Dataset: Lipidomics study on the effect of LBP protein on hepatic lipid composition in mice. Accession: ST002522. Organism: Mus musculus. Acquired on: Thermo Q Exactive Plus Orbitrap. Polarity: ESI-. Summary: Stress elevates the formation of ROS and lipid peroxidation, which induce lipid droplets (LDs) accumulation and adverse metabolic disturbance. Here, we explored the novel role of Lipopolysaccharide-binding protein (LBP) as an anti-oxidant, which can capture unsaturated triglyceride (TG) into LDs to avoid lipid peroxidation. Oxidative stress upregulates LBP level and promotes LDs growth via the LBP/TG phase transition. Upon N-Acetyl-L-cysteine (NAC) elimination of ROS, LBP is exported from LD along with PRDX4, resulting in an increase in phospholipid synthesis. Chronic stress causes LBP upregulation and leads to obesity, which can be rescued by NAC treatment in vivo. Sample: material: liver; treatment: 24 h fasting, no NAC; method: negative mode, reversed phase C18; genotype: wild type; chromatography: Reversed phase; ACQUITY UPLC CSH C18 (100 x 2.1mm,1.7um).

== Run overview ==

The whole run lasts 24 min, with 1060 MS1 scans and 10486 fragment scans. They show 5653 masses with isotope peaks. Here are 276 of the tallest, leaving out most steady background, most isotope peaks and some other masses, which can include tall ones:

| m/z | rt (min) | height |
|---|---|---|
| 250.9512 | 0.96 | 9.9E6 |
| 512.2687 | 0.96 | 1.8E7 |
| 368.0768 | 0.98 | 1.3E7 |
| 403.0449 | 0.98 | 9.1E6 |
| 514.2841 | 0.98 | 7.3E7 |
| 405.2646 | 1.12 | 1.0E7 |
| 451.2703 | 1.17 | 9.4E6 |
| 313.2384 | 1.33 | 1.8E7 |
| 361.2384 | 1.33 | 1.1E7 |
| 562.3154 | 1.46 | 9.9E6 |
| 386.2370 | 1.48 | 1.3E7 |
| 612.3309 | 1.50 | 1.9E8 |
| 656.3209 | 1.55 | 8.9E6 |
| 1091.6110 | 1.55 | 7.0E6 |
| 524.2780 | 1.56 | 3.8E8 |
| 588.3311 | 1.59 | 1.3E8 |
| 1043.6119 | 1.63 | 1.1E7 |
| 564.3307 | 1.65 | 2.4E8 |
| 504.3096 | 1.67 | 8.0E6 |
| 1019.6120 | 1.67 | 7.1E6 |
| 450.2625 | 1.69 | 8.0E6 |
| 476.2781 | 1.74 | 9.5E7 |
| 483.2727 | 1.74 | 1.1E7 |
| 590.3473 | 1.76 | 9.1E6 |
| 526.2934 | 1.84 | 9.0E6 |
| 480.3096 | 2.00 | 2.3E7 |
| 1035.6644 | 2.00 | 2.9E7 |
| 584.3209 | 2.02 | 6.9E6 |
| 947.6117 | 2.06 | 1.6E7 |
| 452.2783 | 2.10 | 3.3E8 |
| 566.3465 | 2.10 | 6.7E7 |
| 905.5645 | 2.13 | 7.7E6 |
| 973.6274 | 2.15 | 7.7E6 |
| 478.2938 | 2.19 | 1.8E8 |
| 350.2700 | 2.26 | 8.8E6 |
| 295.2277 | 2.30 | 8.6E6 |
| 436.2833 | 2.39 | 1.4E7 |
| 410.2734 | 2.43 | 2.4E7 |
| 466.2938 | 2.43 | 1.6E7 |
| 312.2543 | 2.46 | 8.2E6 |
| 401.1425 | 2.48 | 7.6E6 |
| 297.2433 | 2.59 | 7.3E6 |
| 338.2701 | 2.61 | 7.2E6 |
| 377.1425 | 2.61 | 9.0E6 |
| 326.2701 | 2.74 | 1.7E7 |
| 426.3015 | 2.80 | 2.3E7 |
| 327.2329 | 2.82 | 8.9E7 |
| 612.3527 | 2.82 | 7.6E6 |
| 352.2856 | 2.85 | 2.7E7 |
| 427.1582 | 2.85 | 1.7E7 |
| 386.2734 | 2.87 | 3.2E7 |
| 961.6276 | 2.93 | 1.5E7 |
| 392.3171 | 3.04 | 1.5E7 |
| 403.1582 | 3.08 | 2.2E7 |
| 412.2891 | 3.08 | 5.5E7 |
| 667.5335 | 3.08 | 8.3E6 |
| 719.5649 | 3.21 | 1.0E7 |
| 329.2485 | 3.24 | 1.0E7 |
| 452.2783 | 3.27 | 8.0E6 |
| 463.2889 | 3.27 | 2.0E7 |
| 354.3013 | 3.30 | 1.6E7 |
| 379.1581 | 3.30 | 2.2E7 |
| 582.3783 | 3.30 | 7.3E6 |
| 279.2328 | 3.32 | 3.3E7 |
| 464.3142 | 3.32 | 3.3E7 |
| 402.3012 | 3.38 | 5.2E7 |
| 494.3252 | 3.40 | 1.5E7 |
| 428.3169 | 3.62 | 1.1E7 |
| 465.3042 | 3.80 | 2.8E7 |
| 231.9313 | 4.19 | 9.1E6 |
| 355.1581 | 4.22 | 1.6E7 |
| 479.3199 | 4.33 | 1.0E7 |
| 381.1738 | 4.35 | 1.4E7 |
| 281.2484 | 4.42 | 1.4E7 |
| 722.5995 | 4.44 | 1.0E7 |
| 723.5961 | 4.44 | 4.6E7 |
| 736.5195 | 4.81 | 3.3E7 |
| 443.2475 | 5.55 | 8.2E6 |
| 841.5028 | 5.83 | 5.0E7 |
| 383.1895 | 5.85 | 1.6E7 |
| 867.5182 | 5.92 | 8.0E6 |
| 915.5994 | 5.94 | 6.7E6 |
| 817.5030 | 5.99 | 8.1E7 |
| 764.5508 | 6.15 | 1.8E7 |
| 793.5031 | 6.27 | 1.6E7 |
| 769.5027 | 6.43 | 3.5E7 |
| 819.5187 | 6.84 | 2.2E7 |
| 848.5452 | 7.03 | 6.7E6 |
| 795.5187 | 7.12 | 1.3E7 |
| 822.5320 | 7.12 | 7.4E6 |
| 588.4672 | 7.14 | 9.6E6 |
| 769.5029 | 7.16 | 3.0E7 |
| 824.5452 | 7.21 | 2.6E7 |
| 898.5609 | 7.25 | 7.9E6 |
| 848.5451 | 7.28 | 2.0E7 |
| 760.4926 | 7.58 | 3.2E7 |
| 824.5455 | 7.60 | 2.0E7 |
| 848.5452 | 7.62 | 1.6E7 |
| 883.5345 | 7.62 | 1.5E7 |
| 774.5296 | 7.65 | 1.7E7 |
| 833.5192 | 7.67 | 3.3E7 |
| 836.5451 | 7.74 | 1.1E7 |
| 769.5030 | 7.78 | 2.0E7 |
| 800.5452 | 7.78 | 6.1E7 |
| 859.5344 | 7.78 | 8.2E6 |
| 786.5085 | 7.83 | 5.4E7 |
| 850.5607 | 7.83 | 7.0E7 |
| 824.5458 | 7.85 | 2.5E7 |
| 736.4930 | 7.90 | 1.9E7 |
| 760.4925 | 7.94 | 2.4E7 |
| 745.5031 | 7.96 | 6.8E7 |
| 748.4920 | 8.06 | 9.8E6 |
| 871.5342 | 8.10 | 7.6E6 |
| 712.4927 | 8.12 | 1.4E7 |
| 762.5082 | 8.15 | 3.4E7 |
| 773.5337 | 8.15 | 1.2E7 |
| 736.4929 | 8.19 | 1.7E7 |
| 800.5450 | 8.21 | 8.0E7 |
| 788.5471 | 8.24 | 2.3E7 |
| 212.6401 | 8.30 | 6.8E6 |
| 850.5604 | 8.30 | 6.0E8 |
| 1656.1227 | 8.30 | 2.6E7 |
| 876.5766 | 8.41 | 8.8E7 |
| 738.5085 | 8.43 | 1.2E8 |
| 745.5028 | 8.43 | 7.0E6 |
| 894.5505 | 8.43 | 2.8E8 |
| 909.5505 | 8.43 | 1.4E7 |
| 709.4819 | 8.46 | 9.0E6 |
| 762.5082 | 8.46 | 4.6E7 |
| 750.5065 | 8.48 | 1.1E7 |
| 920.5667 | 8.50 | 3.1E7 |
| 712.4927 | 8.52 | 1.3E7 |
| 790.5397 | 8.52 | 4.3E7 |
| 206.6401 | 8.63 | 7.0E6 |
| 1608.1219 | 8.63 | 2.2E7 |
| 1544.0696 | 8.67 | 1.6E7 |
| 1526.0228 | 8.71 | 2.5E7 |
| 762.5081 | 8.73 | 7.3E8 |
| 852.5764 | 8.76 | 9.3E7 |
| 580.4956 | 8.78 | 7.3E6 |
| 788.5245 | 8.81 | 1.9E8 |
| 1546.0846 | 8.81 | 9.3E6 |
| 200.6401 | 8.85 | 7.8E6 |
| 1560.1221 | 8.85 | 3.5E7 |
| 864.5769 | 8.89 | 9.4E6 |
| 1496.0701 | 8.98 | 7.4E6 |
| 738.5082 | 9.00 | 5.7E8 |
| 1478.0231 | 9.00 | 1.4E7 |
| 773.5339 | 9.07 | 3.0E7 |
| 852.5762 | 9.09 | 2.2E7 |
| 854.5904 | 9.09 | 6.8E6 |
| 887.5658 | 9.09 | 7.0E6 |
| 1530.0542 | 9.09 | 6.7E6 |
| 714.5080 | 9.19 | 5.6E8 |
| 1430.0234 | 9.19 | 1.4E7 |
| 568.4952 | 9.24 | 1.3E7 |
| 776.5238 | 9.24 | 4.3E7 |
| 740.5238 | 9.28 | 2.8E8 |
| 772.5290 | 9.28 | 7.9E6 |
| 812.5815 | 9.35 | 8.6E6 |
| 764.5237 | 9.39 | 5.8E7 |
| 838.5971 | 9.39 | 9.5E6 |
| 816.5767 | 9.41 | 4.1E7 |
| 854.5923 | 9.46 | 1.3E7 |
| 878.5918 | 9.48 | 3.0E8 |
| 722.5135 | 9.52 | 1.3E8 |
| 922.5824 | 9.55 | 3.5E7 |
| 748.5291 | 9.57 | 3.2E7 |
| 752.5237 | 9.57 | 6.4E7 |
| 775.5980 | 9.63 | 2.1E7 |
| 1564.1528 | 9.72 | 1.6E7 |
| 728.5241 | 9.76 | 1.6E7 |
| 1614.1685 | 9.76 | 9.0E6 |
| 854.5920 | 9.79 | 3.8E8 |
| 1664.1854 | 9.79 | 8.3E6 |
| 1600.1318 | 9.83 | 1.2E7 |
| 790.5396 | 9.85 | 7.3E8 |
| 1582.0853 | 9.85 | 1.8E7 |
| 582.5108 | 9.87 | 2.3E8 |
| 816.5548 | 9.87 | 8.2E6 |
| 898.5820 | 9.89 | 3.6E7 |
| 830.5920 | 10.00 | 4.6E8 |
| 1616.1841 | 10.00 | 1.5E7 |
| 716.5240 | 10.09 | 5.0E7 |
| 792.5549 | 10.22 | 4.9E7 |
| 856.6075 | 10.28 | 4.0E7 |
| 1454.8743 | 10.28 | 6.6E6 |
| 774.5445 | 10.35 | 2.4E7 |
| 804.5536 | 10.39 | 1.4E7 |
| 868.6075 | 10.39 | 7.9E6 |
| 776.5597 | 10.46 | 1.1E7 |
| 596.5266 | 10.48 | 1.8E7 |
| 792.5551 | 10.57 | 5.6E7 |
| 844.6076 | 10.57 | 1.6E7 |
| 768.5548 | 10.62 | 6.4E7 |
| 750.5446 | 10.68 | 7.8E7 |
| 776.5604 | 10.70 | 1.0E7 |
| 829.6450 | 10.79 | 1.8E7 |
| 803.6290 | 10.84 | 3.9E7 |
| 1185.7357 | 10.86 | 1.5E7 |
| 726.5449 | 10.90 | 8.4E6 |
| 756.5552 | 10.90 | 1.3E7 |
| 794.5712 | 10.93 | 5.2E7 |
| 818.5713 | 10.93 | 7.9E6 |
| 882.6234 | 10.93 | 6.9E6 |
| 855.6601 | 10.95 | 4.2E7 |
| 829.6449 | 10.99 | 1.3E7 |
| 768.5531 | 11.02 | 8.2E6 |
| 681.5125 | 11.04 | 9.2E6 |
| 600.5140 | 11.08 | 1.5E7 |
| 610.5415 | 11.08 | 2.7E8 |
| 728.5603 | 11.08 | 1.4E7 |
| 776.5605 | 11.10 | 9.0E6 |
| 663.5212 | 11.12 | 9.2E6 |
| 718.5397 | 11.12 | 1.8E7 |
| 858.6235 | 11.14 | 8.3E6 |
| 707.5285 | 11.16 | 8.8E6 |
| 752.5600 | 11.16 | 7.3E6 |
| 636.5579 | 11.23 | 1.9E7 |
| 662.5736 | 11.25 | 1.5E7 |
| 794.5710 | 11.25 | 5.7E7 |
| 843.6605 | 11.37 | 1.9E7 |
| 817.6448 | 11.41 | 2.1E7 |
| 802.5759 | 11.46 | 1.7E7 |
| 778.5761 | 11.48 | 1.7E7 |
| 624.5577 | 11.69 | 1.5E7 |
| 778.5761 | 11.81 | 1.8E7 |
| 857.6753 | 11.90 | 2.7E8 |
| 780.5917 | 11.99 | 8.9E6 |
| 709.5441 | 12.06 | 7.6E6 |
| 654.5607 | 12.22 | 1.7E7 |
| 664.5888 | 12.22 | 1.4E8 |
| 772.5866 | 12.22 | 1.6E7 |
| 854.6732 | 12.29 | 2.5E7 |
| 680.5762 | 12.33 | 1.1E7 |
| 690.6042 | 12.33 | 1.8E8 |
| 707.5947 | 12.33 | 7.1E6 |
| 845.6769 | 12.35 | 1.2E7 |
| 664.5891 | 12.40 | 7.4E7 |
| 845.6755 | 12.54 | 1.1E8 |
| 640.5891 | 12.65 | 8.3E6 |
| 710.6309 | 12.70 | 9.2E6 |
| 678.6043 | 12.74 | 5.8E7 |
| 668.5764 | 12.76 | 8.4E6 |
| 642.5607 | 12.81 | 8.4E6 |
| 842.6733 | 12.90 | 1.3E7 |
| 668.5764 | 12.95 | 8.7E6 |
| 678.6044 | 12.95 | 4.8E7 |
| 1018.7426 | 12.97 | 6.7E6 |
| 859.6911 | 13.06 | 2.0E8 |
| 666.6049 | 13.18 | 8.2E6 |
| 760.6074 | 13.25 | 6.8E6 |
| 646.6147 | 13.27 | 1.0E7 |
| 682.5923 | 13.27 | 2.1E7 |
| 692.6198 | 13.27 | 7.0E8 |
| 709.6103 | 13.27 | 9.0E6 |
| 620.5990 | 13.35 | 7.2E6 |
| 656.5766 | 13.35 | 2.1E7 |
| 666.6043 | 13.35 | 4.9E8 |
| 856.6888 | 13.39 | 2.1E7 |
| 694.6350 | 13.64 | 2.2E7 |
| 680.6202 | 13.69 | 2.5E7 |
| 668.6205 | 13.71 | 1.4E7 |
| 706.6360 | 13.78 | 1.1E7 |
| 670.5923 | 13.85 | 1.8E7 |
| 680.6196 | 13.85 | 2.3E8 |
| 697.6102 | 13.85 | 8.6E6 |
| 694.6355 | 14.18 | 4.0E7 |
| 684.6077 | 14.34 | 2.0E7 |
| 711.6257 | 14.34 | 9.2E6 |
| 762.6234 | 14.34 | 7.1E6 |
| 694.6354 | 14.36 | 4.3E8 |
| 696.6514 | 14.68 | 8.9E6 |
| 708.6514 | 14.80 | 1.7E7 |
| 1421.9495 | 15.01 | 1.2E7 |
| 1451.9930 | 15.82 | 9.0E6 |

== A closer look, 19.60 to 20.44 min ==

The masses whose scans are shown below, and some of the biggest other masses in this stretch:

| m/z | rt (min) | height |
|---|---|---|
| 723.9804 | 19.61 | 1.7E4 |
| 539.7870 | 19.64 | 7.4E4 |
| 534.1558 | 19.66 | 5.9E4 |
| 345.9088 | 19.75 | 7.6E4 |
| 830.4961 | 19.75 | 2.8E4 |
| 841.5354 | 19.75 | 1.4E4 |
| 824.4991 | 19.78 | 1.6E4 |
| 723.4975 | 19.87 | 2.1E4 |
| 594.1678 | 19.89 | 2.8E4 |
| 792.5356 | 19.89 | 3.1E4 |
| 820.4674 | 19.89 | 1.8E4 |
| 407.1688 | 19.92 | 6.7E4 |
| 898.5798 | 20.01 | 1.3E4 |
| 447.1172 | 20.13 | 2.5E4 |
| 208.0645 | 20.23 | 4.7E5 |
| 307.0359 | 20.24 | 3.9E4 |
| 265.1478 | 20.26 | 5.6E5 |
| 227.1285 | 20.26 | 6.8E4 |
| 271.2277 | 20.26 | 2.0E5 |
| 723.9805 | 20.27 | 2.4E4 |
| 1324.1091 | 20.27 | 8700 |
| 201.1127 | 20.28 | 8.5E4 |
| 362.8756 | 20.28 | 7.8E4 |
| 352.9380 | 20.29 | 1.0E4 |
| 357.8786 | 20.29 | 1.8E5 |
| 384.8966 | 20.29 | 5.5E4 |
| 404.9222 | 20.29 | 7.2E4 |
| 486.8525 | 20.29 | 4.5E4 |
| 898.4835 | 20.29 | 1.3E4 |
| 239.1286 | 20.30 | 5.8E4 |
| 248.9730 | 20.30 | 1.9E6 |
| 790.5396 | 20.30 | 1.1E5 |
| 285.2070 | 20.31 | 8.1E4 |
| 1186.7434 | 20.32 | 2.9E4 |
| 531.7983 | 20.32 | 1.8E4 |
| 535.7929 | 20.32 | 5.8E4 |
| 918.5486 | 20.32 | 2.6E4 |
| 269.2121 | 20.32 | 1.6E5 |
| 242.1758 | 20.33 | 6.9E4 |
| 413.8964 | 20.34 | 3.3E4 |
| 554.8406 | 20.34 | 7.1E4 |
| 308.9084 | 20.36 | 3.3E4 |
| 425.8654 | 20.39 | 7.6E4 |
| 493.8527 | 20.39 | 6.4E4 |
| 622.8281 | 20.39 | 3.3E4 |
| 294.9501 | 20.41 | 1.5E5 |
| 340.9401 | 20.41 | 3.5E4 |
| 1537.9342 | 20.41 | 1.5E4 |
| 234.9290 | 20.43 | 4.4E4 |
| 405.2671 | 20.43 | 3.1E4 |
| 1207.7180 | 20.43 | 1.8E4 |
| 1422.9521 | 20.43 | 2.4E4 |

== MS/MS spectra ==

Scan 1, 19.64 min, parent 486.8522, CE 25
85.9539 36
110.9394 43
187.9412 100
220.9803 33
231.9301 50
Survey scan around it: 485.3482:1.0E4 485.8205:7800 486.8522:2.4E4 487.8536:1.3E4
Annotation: Reads as inorganic or metal-containing ion.

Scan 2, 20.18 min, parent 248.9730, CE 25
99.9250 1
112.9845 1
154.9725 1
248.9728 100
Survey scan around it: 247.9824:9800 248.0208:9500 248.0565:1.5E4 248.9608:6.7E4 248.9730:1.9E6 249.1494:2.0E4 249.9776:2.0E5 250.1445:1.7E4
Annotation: Reads as inorganic or metal-containing ion. A better scan would help confirm this.

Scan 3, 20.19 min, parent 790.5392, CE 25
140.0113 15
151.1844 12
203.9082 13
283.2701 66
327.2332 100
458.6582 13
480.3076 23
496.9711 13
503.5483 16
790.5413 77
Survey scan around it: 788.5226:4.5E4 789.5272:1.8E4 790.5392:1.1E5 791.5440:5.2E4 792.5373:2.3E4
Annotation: Likely formula C45H78NO8P ([M-H]-, ion C45H77NO8P-).

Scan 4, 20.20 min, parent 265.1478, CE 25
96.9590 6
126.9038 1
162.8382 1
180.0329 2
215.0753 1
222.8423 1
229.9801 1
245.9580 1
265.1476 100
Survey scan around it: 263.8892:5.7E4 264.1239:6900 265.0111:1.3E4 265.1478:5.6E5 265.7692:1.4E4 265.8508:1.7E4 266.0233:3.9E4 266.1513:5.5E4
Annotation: Tentative composition C12H25O4S-. A better scan would help confirm this.

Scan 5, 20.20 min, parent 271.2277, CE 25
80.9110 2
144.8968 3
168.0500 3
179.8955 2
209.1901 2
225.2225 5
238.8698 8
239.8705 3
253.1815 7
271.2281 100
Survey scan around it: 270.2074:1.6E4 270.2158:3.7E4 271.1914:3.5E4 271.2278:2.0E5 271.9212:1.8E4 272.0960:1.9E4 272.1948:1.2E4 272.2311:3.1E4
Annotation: Tentative composition C16H31O3-.

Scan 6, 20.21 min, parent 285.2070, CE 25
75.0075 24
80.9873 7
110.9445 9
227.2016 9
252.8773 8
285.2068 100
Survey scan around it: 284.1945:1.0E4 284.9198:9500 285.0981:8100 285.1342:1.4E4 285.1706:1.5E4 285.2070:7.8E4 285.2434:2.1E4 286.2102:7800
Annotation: Tentative composition C16H29O4-.

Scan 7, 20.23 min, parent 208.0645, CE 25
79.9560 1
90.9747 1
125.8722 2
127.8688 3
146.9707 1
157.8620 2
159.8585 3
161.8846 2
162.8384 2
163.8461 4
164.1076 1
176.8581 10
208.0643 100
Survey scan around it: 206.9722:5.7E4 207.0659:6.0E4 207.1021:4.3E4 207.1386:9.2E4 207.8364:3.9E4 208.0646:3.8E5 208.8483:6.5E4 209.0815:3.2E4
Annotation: Reads as inorganic or metal-containing ion.

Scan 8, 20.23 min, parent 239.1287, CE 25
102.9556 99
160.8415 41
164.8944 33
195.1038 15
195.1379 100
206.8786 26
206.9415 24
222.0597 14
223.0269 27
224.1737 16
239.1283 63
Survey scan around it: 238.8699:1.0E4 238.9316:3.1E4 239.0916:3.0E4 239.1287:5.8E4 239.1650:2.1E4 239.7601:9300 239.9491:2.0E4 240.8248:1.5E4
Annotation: Tentative composition C13H19O4-. This spectrum alone may not be enough to confirm it. The spectrum may be mixed.

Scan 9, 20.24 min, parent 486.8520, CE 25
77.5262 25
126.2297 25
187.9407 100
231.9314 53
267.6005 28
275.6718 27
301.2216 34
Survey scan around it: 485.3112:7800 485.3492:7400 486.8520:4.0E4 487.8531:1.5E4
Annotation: Reads as inorganic or metal-containing ion.

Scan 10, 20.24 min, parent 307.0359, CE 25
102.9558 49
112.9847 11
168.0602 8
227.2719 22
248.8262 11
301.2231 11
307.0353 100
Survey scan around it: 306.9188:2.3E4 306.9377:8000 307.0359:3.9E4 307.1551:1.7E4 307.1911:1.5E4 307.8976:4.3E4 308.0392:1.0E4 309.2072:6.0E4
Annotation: Reads as inorganic or metal-containing ion. The spectrum may be mixed.

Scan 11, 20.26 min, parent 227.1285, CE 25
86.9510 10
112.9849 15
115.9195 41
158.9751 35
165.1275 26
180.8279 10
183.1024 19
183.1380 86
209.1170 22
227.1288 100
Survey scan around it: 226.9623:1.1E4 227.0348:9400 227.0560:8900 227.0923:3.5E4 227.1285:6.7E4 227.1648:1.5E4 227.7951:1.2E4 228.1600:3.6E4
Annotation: A weak lead: FA 12:2;O2, C12H20O4, [M-H]-. The spectrum may be mixed.

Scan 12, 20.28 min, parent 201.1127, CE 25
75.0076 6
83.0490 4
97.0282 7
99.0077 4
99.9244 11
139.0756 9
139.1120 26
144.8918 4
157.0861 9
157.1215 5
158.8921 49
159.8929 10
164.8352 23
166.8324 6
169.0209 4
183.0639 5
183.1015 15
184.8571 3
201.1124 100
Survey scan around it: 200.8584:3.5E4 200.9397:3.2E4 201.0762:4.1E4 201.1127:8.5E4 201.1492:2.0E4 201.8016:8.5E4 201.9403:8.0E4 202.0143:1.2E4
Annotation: Losses from the precursor: H2O to 183.1015. The spectrum may be mixed.

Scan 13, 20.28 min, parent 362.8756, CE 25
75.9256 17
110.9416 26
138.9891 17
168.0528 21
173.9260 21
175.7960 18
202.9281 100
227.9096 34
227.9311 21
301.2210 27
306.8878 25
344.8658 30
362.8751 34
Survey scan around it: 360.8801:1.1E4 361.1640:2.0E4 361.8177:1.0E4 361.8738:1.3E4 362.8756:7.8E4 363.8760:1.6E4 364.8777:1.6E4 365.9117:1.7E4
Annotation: Reads as inorganic or metal-containing ion.

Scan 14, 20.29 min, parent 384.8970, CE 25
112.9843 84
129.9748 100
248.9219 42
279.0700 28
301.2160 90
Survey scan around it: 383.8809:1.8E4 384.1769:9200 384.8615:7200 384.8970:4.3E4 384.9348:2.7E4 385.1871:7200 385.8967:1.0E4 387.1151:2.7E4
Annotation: Reads as inorganic or metal-containing ion. A better scan would help confirm this.

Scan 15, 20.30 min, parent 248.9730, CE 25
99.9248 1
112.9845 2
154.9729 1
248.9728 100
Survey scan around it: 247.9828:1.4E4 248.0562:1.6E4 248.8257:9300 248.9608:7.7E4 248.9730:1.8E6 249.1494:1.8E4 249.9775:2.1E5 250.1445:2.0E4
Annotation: Reads as inorganic or metal-containing ion. A better scan would help confirm this.

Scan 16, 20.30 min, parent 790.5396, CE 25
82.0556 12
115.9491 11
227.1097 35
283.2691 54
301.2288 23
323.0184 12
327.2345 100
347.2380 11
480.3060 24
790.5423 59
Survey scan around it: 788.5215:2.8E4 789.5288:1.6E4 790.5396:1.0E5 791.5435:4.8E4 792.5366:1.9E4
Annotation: The ion is C45H77NO8P-.

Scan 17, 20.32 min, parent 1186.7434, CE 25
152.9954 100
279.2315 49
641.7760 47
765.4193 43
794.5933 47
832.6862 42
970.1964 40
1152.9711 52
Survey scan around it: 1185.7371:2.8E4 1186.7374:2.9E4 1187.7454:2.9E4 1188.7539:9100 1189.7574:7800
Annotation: Tentative composition C63H111O16P2-. What was isolated is the M+1 isotope of that ion.

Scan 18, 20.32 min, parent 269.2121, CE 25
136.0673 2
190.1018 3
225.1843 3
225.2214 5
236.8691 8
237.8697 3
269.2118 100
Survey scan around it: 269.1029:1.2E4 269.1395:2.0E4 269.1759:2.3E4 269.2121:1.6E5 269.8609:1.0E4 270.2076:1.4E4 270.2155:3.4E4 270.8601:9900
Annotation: Tentative composition C16H29O3-. A better scan would help confirm this.

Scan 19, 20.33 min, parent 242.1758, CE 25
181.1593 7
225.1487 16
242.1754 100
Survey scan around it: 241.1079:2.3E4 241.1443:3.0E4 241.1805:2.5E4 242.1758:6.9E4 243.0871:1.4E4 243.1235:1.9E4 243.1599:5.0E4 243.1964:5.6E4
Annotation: Likely formula C13H25NO3 ([M-H]-, ion C13H24NO3-).
Structure candidates for C13H25NO3 [M-H]-, most likely first: 2-amino-4-oxotridecanoic acid, CCCCCCCCCC(=O)CC(N)C(=O)O (0.08); 13-amino-13-oxotridecanoic acid, NC(=O)CCCCCCCCCCCC(=O)O (in silico) (0.04); none of these (0.88)
Peaks: 181.1593: C12H21O- (CH3NO2 lost); 225.1487: C13H21O3- (NH3 lost); 242.1754: C13H24NO3- precursor

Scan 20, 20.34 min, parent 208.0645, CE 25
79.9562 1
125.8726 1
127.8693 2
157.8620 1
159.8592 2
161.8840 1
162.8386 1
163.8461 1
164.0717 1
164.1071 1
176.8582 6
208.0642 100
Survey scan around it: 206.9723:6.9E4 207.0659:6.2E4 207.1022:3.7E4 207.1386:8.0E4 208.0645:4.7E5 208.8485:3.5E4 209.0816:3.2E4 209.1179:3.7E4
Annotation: Reads as inorganic or metal-containing ion.

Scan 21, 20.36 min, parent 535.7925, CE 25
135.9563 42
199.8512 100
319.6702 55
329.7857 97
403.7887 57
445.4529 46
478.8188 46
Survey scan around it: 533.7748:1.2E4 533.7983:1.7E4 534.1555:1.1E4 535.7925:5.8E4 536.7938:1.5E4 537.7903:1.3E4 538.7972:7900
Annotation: Reads as inorganic or metal-containing ion.

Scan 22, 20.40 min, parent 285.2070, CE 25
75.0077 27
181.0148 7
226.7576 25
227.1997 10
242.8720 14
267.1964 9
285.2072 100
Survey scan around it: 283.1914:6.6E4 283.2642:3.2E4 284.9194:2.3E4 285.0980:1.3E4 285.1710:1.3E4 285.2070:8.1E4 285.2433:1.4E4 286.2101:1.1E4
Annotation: Tentative composition C16H29O4-.

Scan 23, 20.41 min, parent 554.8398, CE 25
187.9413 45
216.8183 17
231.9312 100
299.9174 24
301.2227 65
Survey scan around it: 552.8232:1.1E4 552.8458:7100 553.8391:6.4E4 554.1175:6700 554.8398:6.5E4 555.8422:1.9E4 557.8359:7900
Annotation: Reads as inorganic or metal-containing ion.

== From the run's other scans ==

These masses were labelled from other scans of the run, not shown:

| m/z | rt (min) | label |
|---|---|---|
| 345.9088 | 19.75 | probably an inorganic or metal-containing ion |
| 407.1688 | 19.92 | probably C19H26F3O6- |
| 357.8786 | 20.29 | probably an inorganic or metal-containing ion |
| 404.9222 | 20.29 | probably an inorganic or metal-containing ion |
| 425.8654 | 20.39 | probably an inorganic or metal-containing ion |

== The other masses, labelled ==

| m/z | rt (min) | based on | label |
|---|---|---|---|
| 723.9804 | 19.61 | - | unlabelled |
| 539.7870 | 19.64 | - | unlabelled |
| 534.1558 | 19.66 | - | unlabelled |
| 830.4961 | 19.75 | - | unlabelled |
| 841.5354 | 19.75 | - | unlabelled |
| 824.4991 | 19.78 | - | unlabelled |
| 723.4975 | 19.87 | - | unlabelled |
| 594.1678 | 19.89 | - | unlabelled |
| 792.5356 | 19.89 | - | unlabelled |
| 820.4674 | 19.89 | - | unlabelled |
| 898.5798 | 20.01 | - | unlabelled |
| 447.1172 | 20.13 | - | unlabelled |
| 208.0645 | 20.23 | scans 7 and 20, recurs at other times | probably an inorganic or metal-containing ion (perhaps background, or a peak's tail) |
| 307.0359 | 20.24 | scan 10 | probably an inorganic or metal-containing ion |
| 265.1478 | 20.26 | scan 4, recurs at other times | tentatively C12H25O4S- (perhaps background, or a peak's tail) |
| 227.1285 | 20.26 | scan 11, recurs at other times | tentatively FA 12:2;O2, C12H20O4 [M-H]- (the spectrum may be mixed) (perhaps background, or a peak's tail) |
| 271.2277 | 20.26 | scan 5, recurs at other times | tentatively C16H31O3- (perhaps background, or a peak's tail) |
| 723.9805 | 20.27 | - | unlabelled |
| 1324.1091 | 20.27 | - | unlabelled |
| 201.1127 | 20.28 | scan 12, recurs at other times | unlabelled (perhaps background, or a peak's tail) |
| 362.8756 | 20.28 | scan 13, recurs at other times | probably an inorganic or metal-containing ion (perhaps background, or a peak's tail) |
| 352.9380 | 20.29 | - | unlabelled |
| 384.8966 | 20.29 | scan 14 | probably an inorganic or metal-containing ion |
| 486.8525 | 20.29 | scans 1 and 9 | probably an inorganic or metal-containing ion |
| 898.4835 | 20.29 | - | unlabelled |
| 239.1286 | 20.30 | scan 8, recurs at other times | tentatively C13H19O4- (the spectrum may be mixed) (perhaps background, or a peak's tail) |
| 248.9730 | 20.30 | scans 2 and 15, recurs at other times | probably an inorganic or metal-containing ion (perhaps background, or a peak's tail) |
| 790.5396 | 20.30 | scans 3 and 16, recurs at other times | probably C45H78NO8P [M-H]- (perhaps background, or a peak's tail) |
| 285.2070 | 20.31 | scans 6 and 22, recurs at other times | tentatively C16H29O4- (perhaps background, or a peak's tail) |
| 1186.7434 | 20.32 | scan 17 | perhaps an isotope peak of C63H111O16P2- |
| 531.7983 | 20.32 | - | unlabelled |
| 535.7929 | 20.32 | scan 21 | probably an inorganic or metal-containing ion |
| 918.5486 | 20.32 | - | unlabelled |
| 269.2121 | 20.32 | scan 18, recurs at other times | tentatively C16H29O3- (perhaps background, or a peak's tail) |
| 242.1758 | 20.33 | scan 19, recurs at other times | probably C13H25NO3 [M-H]- (perhaps background, or a peak's tail) |
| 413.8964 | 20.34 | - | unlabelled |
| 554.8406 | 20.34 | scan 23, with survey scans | probably an isotope peak of 553.8394 |
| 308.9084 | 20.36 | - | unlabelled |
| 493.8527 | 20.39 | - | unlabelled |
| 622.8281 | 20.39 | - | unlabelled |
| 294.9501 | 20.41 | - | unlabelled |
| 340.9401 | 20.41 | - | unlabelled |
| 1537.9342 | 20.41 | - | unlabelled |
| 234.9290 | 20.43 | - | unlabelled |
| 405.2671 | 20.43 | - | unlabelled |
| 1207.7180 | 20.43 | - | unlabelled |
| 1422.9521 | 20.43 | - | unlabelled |